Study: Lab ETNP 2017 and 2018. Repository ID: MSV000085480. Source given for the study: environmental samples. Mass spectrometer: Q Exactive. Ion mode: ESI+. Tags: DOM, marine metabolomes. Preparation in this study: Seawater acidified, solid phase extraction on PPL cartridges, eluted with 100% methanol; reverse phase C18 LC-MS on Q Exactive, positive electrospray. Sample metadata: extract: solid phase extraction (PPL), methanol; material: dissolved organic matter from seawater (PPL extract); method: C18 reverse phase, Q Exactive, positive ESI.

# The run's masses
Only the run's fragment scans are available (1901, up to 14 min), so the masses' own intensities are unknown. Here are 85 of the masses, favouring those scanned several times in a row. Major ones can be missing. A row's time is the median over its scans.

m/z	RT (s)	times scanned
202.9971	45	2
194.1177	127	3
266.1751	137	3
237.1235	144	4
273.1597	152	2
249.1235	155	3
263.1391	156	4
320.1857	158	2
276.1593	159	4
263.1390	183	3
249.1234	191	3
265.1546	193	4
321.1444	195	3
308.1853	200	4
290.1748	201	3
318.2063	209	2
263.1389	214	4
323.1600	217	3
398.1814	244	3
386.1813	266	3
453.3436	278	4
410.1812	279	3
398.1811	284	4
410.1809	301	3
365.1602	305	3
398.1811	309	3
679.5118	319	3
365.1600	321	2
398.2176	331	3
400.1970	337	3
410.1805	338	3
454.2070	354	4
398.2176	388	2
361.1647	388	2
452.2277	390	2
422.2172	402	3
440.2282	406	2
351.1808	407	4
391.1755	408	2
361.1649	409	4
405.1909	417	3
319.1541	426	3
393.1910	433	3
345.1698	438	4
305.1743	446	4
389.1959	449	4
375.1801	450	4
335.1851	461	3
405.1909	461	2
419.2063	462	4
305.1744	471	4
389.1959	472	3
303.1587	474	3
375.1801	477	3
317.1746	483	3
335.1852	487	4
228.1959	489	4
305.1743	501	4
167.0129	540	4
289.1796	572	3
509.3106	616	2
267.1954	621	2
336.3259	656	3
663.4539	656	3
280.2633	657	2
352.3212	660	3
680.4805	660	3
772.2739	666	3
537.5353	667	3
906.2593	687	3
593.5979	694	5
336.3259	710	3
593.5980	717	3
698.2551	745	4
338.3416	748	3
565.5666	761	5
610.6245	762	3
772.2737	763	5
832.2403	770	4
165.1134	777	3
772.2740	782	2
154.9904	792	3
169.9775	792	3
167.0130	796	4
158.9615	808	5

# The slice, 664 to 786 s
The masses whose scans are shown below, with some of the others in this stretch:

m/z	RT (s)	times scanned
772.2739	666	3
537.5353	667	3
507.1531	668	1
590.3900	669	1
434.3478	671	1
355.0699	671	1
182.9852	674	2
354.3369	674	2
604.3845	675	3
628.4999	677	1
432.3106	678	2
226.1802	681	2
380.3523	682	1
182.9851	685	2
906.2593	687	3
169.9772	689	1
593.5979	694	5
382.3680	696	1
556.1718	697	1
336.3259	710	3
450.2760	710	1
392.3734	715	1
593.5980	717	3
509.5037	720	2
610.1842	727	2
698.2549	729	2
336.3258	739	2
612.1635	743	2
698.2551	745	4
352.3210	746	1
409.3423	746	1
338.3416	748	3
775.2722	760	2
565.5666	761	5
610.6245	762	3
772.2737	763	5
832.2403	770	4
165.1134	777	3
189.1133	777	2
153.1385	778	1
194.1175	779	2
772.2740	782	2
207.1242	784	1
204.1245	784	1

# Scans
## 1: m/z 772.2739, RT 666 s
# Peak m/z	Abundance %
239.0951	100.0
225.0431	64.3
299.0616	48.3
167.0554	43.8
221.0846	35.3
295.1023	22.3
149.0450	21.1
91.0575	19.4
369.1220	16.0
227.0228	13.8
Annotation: Likely siloxane background ion.

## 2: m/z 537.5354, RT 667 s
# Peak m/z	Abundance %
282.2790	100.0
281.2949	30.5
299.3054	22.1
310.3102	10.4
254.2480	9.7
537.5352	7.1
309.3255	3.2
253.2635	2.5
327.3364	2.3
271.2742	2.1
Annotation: [M+H]+ of C34H68N2O2; a weak lead is N-[2-(hexadecanoylamino)ethyl]hexadecanamide, CCCCCCCCCCCCCCCC(=O)NCCNC(=O)CCCCCCCCCCCCCCC or something close to it. Likely class: Fatty Acyls.
Peak formulas, by exact mass:
  m/z 537.5352 C34H69N2O2+ precursor
  m/z 310.3102 C20H40NO+
  m/z 299.3054 C18H39N2O+
  m/z 282.2790 C18H36NO+
  m/z 281.2949 C18H37N2+
  m/z 254.2480 C16H32NO+

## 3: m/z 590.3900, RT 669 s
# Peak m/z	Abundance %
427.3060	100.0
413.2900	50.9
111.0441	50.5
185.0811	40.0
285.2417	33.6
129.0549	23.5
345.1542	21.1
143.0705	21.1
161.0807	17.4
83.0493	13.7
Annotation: Tentative composition C30H56NO10+.
Peak formulas, by exact mass:
  m/z 427.3060 C24H43O6+
  m/z 413.2900 C23H41O6+
  m/z 345.1542 C16H25O8+
  m/z 285.2417 C17H33O3+
  m/z 185.0811 C9H13O4+
  m/z 161.0807 C7H13O4+
  m/z 143.0705 C7H11O3+
  m/z 129.0549 C6H9O3+
  m/z 111.0441 C6H7O2+
  m/z 83.0493 C5H7O+

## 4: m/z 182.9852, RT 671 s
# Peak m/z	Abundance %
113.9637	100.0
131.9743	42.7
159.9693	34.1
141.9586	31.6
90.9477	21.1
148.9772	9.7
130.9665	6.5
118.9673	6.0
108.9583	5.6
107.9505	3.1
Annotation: Probably not a sample metabolite as such: iron adduct ion, FeC5H7N2O2+.

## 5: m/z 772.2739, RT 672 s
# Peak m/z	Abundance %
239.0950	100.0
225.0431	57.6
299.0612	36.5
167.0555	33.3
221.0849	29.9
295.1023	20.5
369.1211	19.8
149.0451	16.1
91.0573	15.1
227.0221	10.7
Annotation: Likely siloxane background ion.

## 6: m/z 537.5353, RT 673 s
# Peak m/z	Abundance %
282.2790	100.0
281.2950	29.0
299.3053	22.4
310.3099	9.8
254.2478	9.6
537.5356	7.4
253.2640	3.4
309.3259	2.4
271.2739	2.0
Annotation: [M+H]+ of C34H68N2O2; a weak lead is N-[2-(hexadecanoylamino)ethyl]hexadecanamide, CCCCCCCCCCCCCCCC(=O)NCCNC(=O)CCCCCCCCCCCCCCC or something close to it. Likely class: Fatty Acyls.
Peak formulas, by exact mass:
  m/z 537.5356 C34H69N2O2+ precursor
  m/z 310.3099 C20H40NO+
  m/z 299.3053 C18H39N2O+
  m/z 282.2790 C18H36NO+
  m/z 281.2950 C18H37N2+
  m/z 254.2478 C16H32NO+

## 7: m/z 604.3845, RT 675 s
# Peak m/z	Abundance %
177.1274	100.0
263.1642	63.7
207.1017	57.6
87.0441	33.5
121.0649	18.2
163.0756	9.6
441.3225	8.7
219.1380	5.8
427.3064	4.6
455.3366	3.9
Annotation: Likely Cc1cc(CCC(=O)OCCOCCOCCOC(=O)CCc2cc(C)c(O)c(C(C)(C)C)c2)cc(C(C)(C)C)c1O (C34H50O8, [M+NH4]+). Likely class: Benzene and substituted derivatives.
Peak formulas, by exact mass:
  m/z 441.3225 C25H45O6+
  m/z 427.3064 C24H43O6+
  m/z 263.1642 C16H23O3+ (*CCOC(=O)CCc1cc(C)c(O)c(C(C)(C)C)c1)
  m/z 219.1380 C14H19O2+ (*C(=O)CCc1cc(C)c(O)c(C(C)(C)C)c1)
  m/z 207.1017 C12H15O3+
  m/z 177.1274 C12H17O+ (*Cc1cc(C)c(O)c(C(C)(C)C)c1)
  m/z 163.0756 C10H11O2+
  m/z 121.0649 C8H9O+
  m/z 87.0441 C4H7O2+
Candidates for C34H50O8 [M+NH4]+, with the chance of each:
  Cc1cc(CCC(=O)OCCOCCOCCOC(=O)CCc2cc(C)c(O)c(C(C)(C)C)c2)cc(C(C)(C)C)c1O (0.84)
  none of these (0.16)

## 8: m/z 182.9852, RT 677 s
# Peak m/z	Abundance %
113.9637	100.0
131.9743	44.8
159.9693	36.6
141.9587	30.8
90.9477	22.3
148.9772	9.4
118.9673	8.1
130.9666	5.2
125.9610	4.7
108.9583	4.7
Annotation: Probably not a sample metabolite as such: iron adduct ion, FeC5H7N2O2+.

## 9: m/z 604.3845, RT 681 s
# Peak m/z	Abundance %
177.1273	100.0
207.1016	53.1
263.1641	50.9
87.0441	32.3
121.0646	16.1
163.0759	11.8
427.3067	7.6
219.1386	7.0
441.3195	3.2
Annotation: Likely Cc1cc(CCC(=O)OCCOCCOCCOC(=O)CCc2cc(C)c(O)c(C(C)(C)C)c2)cc(C(C)(C)C)c1O (C34H50O8, [M+NH4]+). Likely class: Benzene and substituted derivatives.
Peak formulas, by exact mass:
  m/z 427.3067 C24H43O6+
  m/z 263.1641 C16H23O3+ (*CCOC(=O)CCc1cc(C)c(O)c(C(C)(C)C)c1)
  m/z 219.1386 C14H19O2+ (*C(=O)CCc1cc(C)c(O)c(C(C)(C)C)c1)
  m/z 207.1016 C12H15O3+
  m/z 177.1273 C12H17O+ (*Cc1cc(C)c(O)c(C(C)(C)C)c1)
  m/z 163.0759 C10H11O2+
  m/z 121.0646 C8H9O+
  m/z 87.0441 C4H7O2+
Candidates for C34H50O8 [M+NH4]+, with the chance of each:
  Cc1cc(CCC(=O)OCCOCCOCCOC(=O)CCc2cc(C)c(O)c(C(C)(C)C)c2)cc(C(C)(C)C)c1O (0.84)
  none of these (0.16)

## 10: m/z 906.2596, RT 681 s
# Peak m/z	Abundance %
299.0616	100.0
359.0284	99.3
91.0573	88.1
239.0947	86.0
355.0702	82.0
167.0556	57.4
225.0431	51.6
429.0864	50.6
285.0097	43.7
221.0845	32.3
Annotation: Likely siloxane background ion.

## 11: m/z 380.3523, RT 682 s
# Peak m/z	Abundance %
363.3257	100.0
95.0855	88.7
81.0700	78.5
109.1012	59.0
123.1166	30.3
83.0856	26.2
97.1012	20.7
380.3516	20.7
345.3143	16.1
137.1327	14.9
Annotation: C24H46NO2+; most likely C24H42O2 as [M+NH4]+. No structure assigned.
Peak formulas, by exact mass:
  m/z 380.3516 C24H46NO2+ precursor
  m/z 363.3257 C24H43O2+ loss of NH3
  m/z 345.3143 C24H41O+ loss of H2O + NH3
  m/z 137.1327 C10H17+
  m/z 123.1166 C9H15+
  m/z 109.1012 C8H13+
  m/z 97.1012 C7H13+
  m/z 95.0855 C7H11+
  m/z 83.0856 C6H11+
  m/z 81.0700 C6H9+

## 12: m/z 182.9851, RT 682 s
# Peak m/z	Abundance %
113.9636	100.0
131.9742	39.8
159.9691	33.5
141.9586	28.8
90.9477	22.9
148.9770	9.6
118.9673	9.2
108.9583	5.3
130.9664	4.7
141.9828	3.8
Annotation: Probably not a sample metabolite as such: iron adduct ion, FeC5H7N2O2+.

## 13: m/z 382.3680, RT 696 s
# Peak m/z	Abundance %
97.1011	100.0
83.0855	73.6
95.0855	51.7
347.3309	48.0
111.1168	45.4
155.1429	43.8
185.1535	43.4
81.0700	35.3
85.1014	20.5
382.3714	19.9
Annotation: The ion is C24H48NO2+.
Peak formulas, by exact mass:
  m/z 382.3714 C24H48NO2+ precursor
  m/z 347.3309 C24H43O+ loss of H2O + NH3
  m/z 185.1535 C11H21O2+
  m/z 155.1429 C10H19O+
  m/z 111.1168 C8H15+
  m/z 97.1011 C7H13+
  m/z 95.0855 C7H11+
  m/z 85.1014 C6H13+
  m/z 83.0855 C6H11+
  m/z 81.0700 C6H9+

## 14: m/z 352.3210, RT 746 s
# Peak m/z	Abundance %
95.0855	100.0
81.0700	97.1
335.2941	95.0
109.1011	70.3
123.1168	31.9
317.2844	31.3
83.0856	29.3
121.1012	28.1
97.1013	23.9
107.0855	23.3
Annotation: A weak lead: FA 22:3, C22H38O2, [M+NH4]+.
Peak formulas, by exact mass:
  m/z 335.2941 C22H39O2+ loss of NH3
  m/z 317.2844 C22H37O+ loss of H2O + NH3
  m/z 123.1168 C9H15+
  m/z 121.1012 C9H13+
  m/z 109.1011 C8H13+
  m/z 107.0855 C8H11+
  m/z 97.1013 C7H13+
  m/z 95.0855 C7H11+
  m/z 83.0856 C6H11+
  m/z 81.0700 C6H9+

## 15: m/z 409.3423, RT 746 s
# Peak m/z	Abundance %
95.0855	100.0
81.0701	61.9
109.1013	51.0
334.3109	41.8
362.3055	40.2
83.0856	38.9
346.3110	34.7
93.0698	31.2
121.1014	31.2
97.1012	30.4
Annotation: The ion is C24H45N2O3+.
Peak formulas, by exact mass:
  m/z 362.3055 C23H40NO2+ loss of CH5NO
  m/z 346.3110 C23H40NO+ loss of CH5NO2
  m/z 334.3109 C22H40NO+ loss of C2H5NO2
  m/z 121.1014 C9H13+
  m/z 109.1013 C8H13+
  m/z 97.1012 C7H13+
  m/z 95.0855 C7H11+
  m/z 93.0698 C7H9+
  m/z 83.0856 C6H11+
  m/z 81.0701 C6H9+

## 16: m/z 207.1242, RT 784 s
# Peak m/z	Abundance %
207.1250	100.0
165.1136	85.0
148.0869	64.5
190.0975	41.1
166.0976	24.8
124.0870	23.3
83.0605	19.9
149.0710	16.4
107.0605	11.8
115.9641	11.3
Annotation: The ion is C10H15N4O+.
Peak formulas, by exact mass:
  m/z 207.1250 C10H15N4O+ precursor
  m/z 190.0975 C10H12N3O+ loss of NH3
  m/z 166.0976 C8H12N3O+ loss of C2H3N
  m/z 165.1136 C8H13N4+ loss of C2H2O
  m/z 149.0710 C8H9N2O+ loss of C2H6N2
  m/z 148.0869 C8H10N3+ loss of C2H5NO
  m/z 124.0870 C6H10N3+ loss of C4H5NO
  m/z 107.0605 C6H7N2+
  m/z 83.0605 C4H7N2+

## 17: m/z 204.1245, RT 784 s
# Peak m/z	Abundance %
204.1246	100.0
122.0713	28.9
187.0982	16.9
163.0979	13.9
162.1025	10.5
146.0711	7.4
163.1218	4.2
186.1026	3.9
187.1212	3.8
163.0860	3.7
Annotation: The ion is C10H14N5+.
Peak formulas, by exact mass:
  m/z 204.1246 C10H14N5+ precursor
  m/z 187.0982 C10H11N4+ loss of NH3
  m/z 163.0979 C8H11N4+ loss of C2H3N
  m/z 163.0860 C7H9N5+•
  m/z 162.1025 C9H12N3+ loss of CH2N2
  m/z 146.0711 C8H8N3+ loss of C2H6N2
  m/z 122.0713 C6H8N3+ loss of C4H6N2

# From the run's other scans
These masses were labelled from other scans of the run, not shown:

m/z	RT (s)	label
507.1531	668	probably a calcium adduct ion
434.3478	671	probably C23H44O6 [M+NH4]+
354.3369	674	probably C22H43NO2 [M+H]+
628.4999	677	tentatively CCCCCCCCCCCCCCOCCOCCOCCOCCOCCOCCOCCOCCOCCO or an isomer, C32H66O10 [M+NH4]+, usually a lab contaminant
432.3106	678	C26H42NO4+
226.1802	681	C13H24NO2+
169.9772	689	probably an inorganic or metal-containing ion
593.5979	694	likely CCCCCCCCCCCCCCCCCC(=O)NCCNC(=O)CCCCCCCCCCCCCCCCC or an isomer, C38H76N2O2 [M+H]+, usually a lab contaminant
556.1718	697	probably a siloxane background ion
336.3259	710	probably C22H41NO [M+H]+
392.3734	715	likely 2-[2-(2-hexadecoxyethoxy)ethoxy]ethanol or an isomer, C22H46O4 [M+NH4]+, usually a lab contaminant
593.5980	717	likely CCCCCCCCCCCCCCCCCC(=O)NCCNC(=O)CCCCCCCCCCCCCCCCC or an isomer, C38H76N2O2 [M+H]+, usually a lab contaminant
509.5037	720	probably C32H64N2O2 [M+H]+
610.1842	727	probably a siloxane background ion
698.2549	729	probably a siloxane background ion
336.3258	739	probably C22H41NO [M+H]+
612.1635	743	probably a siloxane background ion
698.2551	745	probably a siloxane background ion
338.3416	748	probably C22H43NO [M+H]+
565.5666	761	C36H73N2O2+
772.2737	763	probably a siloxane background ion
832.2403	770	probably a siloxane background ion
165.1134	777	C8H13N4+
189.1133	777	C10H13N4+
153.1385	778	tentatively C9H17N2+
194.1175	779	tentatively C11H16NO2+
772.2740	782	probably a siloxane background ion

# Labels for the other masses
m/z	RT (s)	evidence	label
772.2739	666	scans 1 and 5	probably a siloxane background ion
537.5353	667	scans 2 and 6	tentatively N-[2-(hexadecanoylamino)ethyl]hexadecanamide or an isomer, C34H68N2O2 [M+H]+, usually a lab contaminant
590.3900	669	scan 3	tentatively C30H56NO10+
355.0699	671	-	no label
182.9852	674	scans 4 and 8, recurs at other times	probably an iron adduct ion (perhaps background, or a peak's tail)
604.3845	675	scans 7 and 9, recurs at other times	likely Cc1cc(CCC(=O)OCCOCCOCCOC(=O)CCc2cc(C)c(O)c(C(C)(C)C)c2)cc(C(C)(C)C)c1O, C34H50O8 [M+NH4]+, usually a lab contaminant (perhaps background, or a peak's tail)
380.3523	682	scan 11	probably C24H42O2 [M+NH4]+
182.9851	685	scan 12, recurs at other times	probably an iron adduct ion (perhaps background, or a peak's tail)
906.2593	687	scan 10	probably a siloxane background ion
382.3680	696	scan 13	C24H48NO2+
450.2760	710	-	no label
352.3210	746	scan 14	tentatively FA 22:3, C22H38O2 [M+NH4]+
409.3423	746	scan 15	C24H45N2O3+
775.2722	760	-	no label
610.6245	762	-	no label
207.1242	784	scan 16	C10H15N4O+
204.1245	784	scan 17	C10H14N5+